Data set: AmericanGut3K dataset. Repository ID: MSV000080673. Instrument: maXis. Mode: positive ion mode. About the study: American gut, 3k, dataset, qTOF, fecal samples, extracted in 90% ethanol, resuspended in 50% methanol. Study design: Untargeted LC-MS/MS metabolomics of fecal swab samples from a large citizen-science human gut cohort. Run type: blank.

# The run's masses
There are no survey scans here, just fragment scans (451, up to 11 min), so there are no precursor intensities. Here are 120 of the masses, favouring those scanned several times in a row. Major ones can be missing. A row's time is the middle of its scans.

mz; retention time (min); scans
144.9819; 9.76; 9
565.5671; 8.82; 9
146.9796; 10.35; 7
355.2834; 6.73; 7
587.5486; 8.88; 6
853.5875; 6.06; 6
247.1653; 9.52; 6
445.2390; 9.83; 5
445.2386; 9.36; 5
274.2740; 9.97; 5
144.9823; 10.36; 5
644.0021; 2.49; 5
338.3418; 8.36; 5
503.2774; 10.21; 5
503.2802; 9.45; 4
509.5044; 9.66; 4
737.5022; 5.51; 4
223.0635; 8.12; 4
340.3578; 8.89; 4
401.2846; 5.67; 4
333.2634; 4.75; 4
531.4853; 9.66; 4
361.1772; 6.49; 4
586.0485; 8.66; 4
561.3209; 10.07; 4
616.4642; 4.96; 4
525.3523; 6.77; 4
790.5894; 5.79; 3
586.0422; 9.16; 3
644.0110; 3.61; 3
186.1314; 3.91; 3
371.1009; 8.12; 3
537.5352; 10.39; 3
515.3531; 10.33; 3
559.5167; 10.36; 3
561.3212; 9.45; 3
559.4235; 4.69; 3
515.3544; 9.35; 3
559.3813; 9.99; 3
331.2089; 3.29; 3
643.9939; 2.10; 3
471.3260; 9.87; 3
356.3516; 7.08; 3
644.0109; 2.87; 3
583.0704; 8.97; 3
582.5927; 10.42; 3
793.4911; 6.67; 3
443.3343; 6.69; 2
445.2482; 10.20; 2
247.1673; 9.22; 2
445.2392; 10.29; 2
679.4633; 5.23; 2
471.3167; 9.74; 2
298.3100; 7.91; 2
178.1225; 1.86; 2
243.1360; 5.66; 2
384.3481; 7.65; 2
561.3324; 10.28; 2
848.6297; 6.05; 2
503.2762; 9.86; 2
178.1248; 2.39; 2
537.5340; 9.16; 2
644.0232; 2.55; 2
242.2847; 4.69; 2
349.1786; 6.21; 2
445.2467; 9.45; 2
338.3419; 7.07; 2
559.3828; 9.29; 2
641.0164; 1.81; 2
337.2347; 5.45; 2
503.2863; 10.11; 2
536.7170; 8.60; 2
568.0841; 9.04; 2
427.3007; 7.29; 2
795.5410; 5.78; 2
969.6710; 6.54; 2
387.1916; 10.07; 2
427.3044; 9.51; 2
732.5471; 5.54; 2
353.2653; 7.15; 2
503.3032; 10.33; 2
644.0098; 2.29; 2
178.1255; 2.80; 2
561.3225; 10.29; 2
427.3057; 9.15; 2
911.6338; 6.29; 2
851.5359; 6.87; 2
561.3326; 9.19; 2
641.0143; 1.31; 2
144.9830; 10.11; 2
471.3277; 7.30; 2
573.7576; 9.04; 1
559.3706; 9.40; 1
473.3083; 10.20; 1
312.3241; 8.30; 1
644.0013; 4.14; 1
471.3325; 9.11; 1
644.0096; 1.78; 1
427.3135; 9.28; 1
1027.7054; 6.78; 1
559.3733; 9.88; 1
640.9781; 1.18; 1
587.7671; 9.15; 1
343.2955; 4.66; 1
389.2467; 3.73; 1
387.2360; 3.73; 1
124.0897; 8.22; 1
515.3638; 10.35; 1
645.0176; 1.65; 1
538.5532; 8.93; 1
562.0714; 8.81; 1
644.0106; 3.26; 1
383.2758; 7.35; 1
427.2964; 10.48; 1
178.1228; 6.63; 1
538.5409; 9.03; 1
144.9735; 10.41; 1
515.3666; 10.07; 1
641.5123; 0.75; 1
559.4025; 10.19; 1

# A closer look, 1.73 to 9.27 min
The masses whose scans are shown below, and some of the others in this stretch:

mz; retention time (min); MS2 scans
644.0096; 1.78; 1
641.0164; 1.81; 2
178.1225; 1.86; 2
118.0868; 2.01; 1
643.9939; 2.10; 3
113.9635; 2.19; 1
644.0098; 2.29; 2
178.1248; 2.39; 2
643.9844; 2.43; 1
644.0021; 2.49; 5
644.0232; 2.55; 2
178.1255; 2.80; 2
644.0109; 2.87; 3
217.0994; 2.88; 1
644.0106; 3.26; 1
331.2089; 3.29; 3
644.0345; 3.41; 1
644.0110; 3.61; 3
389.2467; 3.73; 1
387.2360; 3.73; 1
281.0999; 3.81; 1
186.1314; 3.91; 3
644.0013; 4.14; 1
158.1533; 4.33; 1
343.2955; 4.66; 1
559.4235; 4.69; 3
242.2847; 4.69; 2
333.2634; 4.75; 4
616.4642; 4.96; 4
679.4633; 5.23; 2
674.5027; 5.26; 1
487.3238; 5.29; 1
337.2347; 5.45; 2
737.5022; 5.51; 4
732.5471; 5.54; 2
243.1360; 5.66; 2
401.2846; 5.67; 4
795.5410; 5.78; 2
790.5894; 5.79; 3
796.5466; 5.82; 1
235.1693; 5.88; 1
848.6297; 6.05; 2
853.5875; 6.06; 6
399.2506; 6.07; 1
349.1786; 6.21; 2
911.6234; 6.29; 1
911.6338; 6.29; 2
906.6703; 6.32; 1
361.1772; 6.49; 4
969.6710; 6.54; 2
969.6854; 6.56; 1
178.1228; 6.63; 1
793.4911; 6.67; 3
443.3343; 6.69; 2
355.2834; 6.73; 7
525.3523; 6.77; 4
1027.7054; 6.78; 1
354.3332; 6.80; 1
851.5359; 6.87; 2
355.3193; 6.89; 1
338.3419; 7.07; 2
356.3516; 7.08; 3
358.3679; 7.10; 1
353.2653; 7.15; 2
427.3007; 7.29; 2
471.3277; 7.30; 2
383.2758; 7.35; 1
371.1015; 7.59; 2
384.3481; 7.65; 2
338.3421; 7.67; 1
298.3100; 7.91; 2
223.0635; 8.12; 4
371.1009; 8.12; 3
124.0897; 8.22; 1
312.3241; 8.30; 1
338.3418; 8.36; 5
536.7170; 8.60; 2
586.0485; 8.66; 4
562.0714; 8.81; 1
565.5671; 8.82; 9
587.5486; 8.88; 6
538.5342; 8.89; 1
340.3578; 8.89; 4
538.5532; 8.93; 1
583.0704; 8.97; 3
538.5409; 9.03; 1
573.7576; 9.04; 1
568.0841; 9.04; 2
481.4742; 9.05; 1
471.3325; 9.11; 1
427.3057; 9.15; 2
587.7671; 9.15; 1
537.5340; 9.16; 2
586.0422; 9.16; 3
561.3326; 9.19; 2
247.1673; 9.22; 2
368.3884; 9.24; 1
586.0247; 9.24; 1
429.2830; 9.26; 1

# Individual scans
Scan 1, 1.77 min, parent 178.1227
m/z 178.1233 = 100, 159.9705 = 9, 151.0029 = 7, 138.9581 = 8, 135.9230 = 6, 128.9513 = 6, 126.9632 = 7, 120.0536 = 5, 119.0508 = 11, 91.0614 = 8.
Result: Ion formula C11H16NO+; adduct and structure open. This scan alone may not settle the call.

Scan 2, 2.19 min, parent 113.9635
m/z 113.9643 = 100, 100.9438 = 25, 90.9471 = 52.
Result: Likely iron adduct ion: FeC2H4NO+. This scan alone may not settle the call.

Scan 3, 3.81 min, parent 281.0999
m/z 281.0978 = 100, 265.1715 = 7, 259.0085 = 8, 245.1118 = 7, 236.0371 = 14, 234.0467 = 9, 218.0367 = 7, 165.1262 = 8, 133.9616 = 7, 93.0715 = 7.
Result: Best ion formula, uncertain: C12H18NaO6+. This scan alone may not settle the call.

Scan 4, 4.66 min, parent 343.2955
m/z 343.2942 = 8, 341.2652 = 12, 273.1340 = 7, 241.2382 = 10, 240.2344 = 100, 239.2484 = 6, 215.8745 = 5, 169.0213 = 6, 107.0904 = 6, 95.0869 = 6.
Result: Ion formula C19H39N2O3+; adduct and structure open. This scan alone may not settle the call.

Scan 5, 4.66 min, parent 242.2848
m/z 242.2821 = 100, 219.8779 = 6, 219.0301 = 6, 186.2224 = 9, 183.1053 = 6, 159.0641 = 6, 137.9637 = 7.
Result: Losses from the precursor: C4H8 to 186.2224. Ion formula C16H36N+; adduct and structure open.

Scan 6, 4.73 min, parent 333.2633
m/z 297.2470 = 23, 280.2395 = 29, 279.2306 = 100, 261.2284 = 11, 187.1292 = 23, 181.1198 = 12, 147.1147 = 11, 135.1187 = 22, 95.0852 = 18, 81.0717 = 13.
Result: Losses from the precursor: 3 H2O to 279.2306. Fragment formulas: 279.2306 C18H31O2+, 95.0852 C7H11+. Likely formula C18H36O5 ([M+H]+, ion C18H37O5+). Class: Fatty Acyls.
Structure candidates for C18H36O5 [M+H]+, most likely first: 9,10,12-trihydroxyoctadecanoic acid, CCCCCCC(O)CC(O)C(O)CCCCCCCC(=O)O, p=0.05 | Isophloionolic acid, O=C(O)CCCCCCCC(O)C(O)CCCCCCCCO, p=0.03 | 9,10,13-trihydroxystearic acid, CCCCCC(O)CCC(O)C(O)CCCCCCCC(=O)O, p=0.03 | other, p=0.89

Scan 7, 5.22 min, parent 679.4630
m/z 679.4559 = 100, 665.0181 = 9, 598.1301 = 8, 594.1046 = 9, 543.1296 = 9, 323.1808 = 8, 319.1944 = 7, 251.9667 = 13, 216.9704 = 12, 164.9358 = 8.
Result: Best ion formula, uncertain: C33H68NaO12+. This ion alone may not settle the call.

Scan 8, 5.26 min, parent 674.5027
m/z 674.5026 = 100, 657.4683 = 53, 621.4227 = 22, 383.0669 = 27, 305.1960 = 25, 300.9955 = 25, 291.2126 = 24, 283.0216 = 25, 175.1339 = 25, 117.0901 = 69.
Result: Ion formula C33H72NO12+; adduct and structure open. This scan alone may not settle the call.

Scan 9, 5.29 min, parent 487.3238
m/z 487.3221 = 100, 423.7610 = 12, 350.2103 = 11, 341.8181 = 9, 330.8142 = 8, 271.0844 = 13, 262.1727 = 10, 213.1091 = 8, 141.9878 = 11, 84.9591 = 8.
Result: Ion formula C24H48NaO8+; adduct and structure open. This ion alone may not settle the call.

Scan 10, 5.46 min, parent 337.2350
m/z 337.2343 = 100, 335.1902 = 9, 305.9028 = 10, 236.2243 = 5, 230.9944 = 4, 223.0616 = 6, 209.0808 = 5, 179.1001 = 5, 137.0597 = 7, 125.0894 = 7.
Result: Best ion formula, uncertain: C20H33O4+. This scan alone may not settle the call.

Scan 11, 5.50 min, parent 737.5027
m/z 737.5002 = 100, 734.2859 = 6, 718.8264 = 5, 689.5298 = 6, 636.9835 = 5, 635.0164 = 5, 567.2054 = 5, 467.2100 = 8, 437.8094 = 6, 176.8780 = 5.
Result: Best ion formula, uncertain: C36H74NaO13+. This ion alone may not settle the call.

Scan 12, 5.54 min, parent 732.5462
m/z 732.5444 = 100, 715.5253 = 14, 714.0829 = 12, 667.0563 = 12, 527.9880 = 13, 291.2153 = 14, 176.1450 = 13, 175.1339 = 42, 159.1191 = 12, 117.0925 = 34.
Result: Best ion formula, uncertain: C36H78NO13+.

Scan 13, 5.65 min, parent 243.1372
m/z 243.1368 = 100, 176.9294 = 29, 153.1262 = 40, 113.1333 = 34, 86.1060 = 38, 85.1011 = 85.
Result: Best ion formula, uncertain: C14H20NaO2+. This scan alone may not settle the call.

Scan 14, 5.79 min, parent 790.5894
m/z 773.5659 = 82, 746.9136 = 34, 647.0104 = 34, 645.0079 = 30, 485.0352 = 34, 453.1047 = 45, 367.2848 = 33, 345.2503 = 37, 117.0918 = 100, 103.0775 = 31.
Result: Best ion formula, uncertain: C39H84NO14+. This scan alone may not settle the call.

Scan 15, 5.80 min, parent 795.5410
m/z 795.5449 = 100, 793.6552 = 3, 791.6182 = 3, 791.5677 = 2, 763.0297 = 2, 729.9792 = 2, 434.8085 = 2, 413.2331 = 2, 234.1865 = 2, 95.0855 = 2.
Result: Best ion formula, uncertain: C39H80NaO14+. This ion alone may not settle the call.

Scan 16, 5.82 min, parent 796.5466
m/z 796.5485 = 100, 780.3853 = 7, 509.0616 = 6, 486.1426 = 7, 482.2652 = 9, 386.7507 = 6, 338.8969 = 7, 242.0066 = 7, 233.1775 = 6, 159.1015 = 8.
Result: Best ion formula, uncertain: C42H80NNaO9P+. This ion alone may not settle the call.

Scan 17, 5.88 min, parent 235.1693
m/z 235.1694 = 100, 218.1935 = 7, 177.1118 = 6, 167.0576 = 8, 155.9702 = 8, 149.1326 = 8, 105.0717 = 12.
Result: Best ion formula, uncertain: C15H23O2+.

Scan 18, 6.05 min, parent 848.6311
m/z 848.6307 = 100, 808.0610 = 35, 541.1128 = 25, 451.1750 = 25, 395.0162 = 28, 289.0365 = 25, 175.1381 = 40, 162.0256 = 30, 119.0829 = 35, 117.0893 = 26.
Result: Best ion formula, uncertain: C42H90NO15+. This scan alone may not settle the call. Much of the strong signal is not assigned to this ion.

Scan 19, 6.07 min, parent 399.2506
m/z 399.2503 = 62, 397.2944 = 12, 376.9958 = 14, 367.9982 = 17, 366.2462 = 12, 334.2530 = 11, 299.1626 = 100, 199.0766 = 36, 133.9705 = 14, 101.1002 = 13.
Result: [M+H]+ of C18H39O7P; best candidate, uncertain: Tri(butoxyethyl)phosphate, CCCCOCCOP(=O)(OCCOCCCC)OCCOCCCC.

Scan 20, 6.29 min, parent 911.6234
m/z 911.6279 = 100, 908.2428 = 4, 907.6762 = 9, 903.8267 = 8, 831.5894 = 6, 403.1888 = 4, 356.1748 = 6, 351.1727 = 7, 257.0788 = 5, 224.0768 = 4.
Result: Best ion formula, uncertain: C45H92NaO16+. This ion alone may not settle the call.

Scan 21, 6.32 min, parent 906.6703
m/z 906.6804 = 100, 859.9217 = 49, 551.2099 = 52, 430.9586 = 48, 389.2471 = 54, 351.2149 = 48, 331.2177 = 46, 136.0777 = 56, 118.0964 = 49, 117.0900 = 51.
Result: Best ion formula, uncertain: C45H96NO16+. This scan alone may not settle the call. Much of the strong signal is not assigned to this ion.

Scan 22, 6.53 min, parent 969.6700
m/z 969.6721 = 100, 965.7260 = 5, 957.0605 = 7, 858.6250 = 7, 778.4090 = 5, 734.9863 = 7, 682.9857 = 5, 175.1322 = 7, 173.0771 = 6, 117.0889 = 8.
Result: Ion formula C48H98NaO17+; adduct and structure open. This ion alone may not settle the call.

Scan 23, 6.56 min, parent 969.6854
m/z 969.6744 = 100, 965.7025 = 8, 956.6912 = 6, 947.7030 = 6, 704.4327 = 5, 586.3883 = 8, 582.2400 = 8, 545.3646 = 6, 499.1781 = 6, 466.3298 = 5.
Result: Best ion formula, uncertain: C54H97O14+. This ion alone may not settle the call.

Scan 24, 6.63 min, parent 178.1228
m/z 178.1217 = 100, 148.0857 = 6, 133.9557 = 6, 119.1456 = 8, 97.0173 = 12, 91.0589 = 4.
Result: Ion formula C11H16NO+; adduct and structure open.

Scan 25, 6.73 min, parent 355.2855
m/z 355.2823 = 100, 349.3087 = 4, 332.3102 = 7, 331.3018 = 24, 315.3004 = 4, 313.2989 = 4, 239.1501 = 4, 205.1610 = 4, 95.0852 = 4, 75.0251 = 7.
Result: Best ion formula, uncertain: C21H39O4+. This scan alone may not settle the call.

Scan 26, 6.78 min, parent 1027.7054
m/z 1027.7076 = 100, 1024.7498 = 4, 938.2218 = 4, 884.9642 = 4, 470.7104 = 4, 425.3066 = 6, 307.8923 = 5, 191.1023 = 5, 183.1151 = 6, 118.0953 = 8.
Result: Best ion formula, uncertain: C51H104NaO18+. This ion alone may not settle the call.

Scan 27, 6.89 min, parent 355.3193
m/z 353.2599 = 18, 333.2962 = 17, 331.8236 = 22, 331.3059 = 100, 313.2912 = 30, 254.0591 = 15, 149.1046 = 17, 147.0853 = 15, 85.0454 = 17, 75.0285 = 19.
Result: Best ion formula, uncertain: C22H43O3+. This scan alone may not settle the call. Much of the strong signal is not assigned to this ion.

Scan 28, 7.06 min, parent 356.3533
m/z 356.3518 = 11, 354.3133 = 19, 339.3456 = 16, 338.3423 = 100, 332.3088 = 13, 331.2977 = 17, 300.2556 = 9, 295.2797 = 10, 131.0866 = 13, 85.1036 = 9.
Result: Losses from the precursor: H2O to 338.3423. Best ion formula, uncertain: C22H46NO2+.

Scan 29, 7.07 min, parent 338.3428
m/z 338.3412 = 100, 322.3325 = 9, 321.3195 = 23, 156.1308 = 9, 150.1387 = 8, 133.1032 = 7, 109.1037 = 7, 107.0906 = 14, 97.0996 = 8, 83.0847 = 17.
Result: Ion formula C22H44NO+; adduct and structure open. This scan alone may not settle the call.

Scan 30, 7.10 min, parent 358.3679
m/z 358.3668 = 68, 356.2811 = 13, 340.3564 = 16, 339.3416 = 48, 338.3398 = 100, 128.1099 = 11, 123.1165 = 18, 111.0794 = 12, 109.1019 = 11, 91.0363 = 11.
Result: Losses from the precursor: H2O to 340.3564. Best ion formula, uncertain: C22H48NO2+.

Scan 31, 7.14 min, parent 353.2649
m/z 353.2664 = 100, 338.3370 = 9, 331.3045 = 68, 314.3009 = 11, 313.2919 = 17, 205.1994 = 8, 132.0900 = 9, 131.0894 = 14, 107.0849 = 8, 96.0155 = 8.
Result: Best ion formula, uncertain: C19H38NaO4+. This ion alone may not settle the call. Much of the strong signal is not assigned to this ion.

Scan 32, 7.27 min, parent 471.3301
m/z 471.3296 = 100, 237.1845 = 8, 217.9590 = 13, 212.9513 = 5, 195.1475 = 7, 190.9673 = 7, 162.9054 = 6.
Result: Best ion formula, uncertain: C24H48NaO7+. This ion alone may not settle the call.

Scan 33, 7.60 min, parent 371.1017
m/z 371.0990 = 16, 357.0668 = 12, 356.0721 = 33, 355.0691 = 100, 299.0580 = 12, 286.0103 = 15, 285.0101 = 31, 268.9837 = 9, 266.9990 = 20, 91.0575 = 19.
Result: Reads as siloxane background ion.

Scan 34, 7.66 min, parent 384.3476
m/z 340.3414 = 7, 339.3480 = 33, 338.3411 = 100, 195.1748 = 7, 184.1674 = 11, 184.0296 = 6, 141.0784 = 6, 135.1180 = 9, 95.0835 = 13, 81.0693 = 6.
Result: Losses from the precursor: CH2O2 to 338.3411. Peaks explained: 338.3411 C22H44NO+, 195.1748 C13H23O+, 81.0693 C6H9+. Likely formula C23H45NO3 ([M+H]+, ion C23H46NO3+).

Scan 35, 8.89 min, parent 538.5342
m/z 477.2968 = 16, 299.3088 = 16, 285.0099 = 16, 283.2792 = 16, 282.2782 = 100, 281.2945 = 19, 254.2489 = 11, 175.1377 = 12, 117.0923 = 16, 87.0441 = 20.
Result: Small ions: 87.0441 C4H7O2+.

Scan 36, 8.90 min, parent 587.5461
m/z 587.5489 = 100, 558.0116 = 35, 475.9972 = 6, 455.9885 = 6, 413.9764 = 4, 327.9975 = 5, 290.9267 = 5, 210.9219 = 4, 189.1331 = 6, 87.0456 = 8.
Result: Best ion formula, uncertain: C36H72N2NaO2+. This ion alone may not settle the call.

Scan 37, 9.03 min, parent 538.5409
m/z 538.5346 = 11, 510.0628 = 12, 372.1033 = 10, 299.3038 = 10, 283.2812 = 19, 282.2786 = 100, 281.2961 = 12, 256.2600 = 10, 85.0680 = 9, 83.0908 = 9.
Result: Best ion formula, uncertain: C34H69N2O2+. The selected precursor is its M+1 isotope peak.

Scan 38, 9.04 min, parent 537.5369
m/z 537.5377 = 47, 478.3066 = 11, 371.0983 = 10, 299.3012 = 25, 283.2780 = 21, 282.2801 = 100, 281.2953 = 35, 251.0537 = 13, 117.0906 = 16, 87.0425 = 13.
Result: Fragments: 282.2801 C18H36NO+, 281.2953 C18H37N2+, 117.0906 C6H13O2+. Best ion formula, uncertain: C34H69N2O2+. Class: Fatty Acyls.
Structure candidates for C34H68N2O2 [M+H]+, most likely first: N-[2-(hexadecanoylamino)ethyl]hexadecanamide, CCCCCCCCCCCCCCCC(=O)NCCNC(=O)CCCCCCCCCCCCCCC, p=0.39 | other, p=0.61

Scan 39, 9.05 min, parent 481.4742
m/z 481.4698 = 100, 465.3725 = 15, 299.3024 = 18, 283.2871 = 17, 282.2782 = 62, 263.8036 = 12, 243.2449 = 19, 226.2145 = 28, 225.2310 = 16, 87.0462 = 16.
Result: Best ion formula, uncertain: C30H61N2O2+. This scan alone may not settle the call.

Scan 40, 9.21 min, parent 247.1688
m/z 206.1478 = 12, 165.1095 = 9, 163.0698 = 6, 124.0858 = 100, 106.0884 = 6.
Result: Best ion formula, uncertain: C16H23O2+. This scan alone may not settle the call. Much of the strong signal is not assigned to this ion.

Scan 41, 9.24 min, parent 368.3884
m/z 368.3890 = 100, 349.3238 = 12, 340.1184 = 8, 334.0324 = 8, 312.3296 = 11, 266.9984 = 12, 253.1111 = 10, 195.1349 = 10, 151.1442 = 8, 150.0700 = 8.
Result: Best ion formula, uncertain: C24H50NO+. This scan alone may not settle the call.

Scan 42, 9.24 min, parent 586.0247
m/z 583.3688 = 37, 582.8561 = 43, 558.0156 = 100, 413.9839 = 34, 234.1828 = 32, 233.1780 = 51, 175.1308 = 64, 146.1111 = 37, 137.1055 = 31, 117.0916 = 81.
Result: Small ions: 117.0916 C6H13O2+.

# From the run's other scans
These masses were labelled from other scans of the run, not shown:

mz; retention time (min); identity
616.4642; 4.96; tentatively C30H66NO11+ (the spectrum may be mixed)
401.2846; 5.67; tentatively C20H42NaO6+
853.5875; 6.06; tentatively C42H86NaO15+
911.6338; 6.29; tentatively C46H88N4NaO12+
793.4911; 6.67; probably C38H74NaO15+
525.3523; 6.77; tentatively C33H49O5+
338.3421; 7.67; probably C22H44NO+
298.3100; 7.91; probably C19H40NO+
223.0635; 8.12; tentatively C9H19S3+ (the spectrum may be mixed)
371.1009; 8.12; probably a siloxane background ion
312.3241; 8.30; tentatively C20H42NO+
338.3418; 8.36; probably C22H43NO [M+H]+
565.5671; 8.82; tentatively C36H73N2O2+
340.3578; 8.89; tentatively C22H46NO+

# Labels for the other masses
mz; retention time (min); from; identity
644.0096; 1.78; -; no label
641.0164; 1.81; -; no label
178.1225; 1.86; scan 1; probably C11H16NO+
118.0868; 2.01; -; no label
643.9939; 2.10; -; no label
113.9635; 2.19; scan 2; probably an iron adduct ion
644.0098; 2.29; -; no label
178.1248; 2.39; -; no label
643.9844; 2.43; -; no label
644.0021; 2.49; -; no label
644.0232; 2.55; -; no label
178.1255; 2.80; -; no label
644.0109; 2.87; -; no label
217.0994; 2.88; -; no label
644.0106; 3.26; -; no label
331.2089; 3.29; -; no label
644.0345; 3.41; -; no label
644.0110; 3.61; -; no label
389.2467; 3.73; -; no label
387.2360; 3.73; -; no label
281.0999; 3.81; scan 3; tentatively C12H18NaO6+
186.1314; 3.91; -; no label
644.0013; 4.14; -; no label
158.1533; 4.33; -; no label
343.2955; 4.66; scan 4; probably C19H39N2O3+
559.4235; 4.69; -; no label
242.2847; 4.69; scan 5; probably C16H36N+
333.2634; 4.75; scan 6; probably C18H36O5 [M+H]+
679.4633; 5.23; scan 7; tentatively C33H68NaO12+
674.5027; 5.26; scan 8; probably C33H72NO12+
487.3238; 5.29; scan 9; probably C24H48NaO8+
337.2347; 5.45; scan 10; tentatively C20H33O4+
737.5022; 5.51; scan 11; tentatively C36H74NaO13+
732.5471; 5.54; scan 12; tentatively C36H78NO13+
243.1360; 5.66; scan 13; tentatively C14H20NaO2+
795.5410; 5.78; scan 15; tentatively C39H80NaO14+
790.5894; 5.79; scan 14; tentatively C39H84NO14+
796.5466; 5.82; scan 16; tentatively C42H80NNaO9P+
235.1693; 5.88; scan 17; tentatively C15H23O2+
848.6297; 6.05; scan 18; tentatively C42H90NO15+ (the spectrum may be mixed)
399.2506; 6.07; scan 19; tentatively Tri(butoxyethyl)phosphate, C18H39O7P [M+H]+, usually a lab contaminant
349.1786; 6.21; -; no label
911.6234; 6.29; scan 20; tentatively C45H92NaO16+
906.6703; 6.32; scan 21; tentatively C45H96NO16+ (the spectrum may be mixed)
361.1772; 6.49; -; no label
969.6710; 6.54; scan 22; probably C48H98NaO17+
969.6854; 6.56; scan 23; tentatively C54H97O14+
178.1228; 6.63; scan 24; probably C11H16NO+
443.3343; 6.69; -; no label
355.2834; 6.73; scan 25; tentatively C21H39O4+
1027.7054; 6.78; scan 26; tentatively C51H104NaO18+
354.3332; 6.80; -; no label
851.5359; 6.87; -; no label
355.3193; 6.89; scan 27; tentatively C22H43O3+ (the spectrum may be mixed)
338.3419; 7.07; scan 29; probably C22H44NO+
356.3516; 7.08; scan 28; tentatively C22H46NO2+
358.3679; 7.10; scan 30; tentatively C22H48NO2+
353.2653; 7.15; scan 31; tentatively C19H38NaO4+ (the spectrum may be mixed)
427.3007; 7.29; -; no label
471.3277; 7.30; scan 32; tentatively C24H48NaO7+
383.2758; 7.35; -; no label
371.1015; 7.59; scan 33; probably a siloxane background ion
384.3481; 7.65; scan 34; probably C23H45NO3 [M+H]+
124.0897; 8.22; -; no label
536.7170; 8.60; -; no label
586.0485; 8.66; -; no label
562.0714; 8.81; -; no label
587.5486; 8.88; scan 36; tentatively C36H72N2NaO2+
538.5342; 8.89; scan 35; no label
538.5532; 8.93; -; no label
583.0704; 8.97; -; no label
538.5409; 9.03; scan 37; perhaps an isotope peak of C34H69N2O2+
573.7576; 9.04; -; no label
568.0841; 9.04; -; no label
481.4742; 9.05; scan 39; tentatively C30H61N2O2+
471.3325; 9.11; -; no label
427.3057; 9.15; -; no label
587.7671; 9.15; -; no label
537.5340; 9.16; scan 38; tentatively C34H69N2O2+
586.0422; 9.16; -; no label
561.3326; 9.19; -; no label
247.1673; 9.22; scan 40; tentatively C16H23O2+ (the spectrum may be mixed)
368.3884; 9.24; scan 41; tentatively C24H50NO+
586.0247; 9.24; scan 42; no label
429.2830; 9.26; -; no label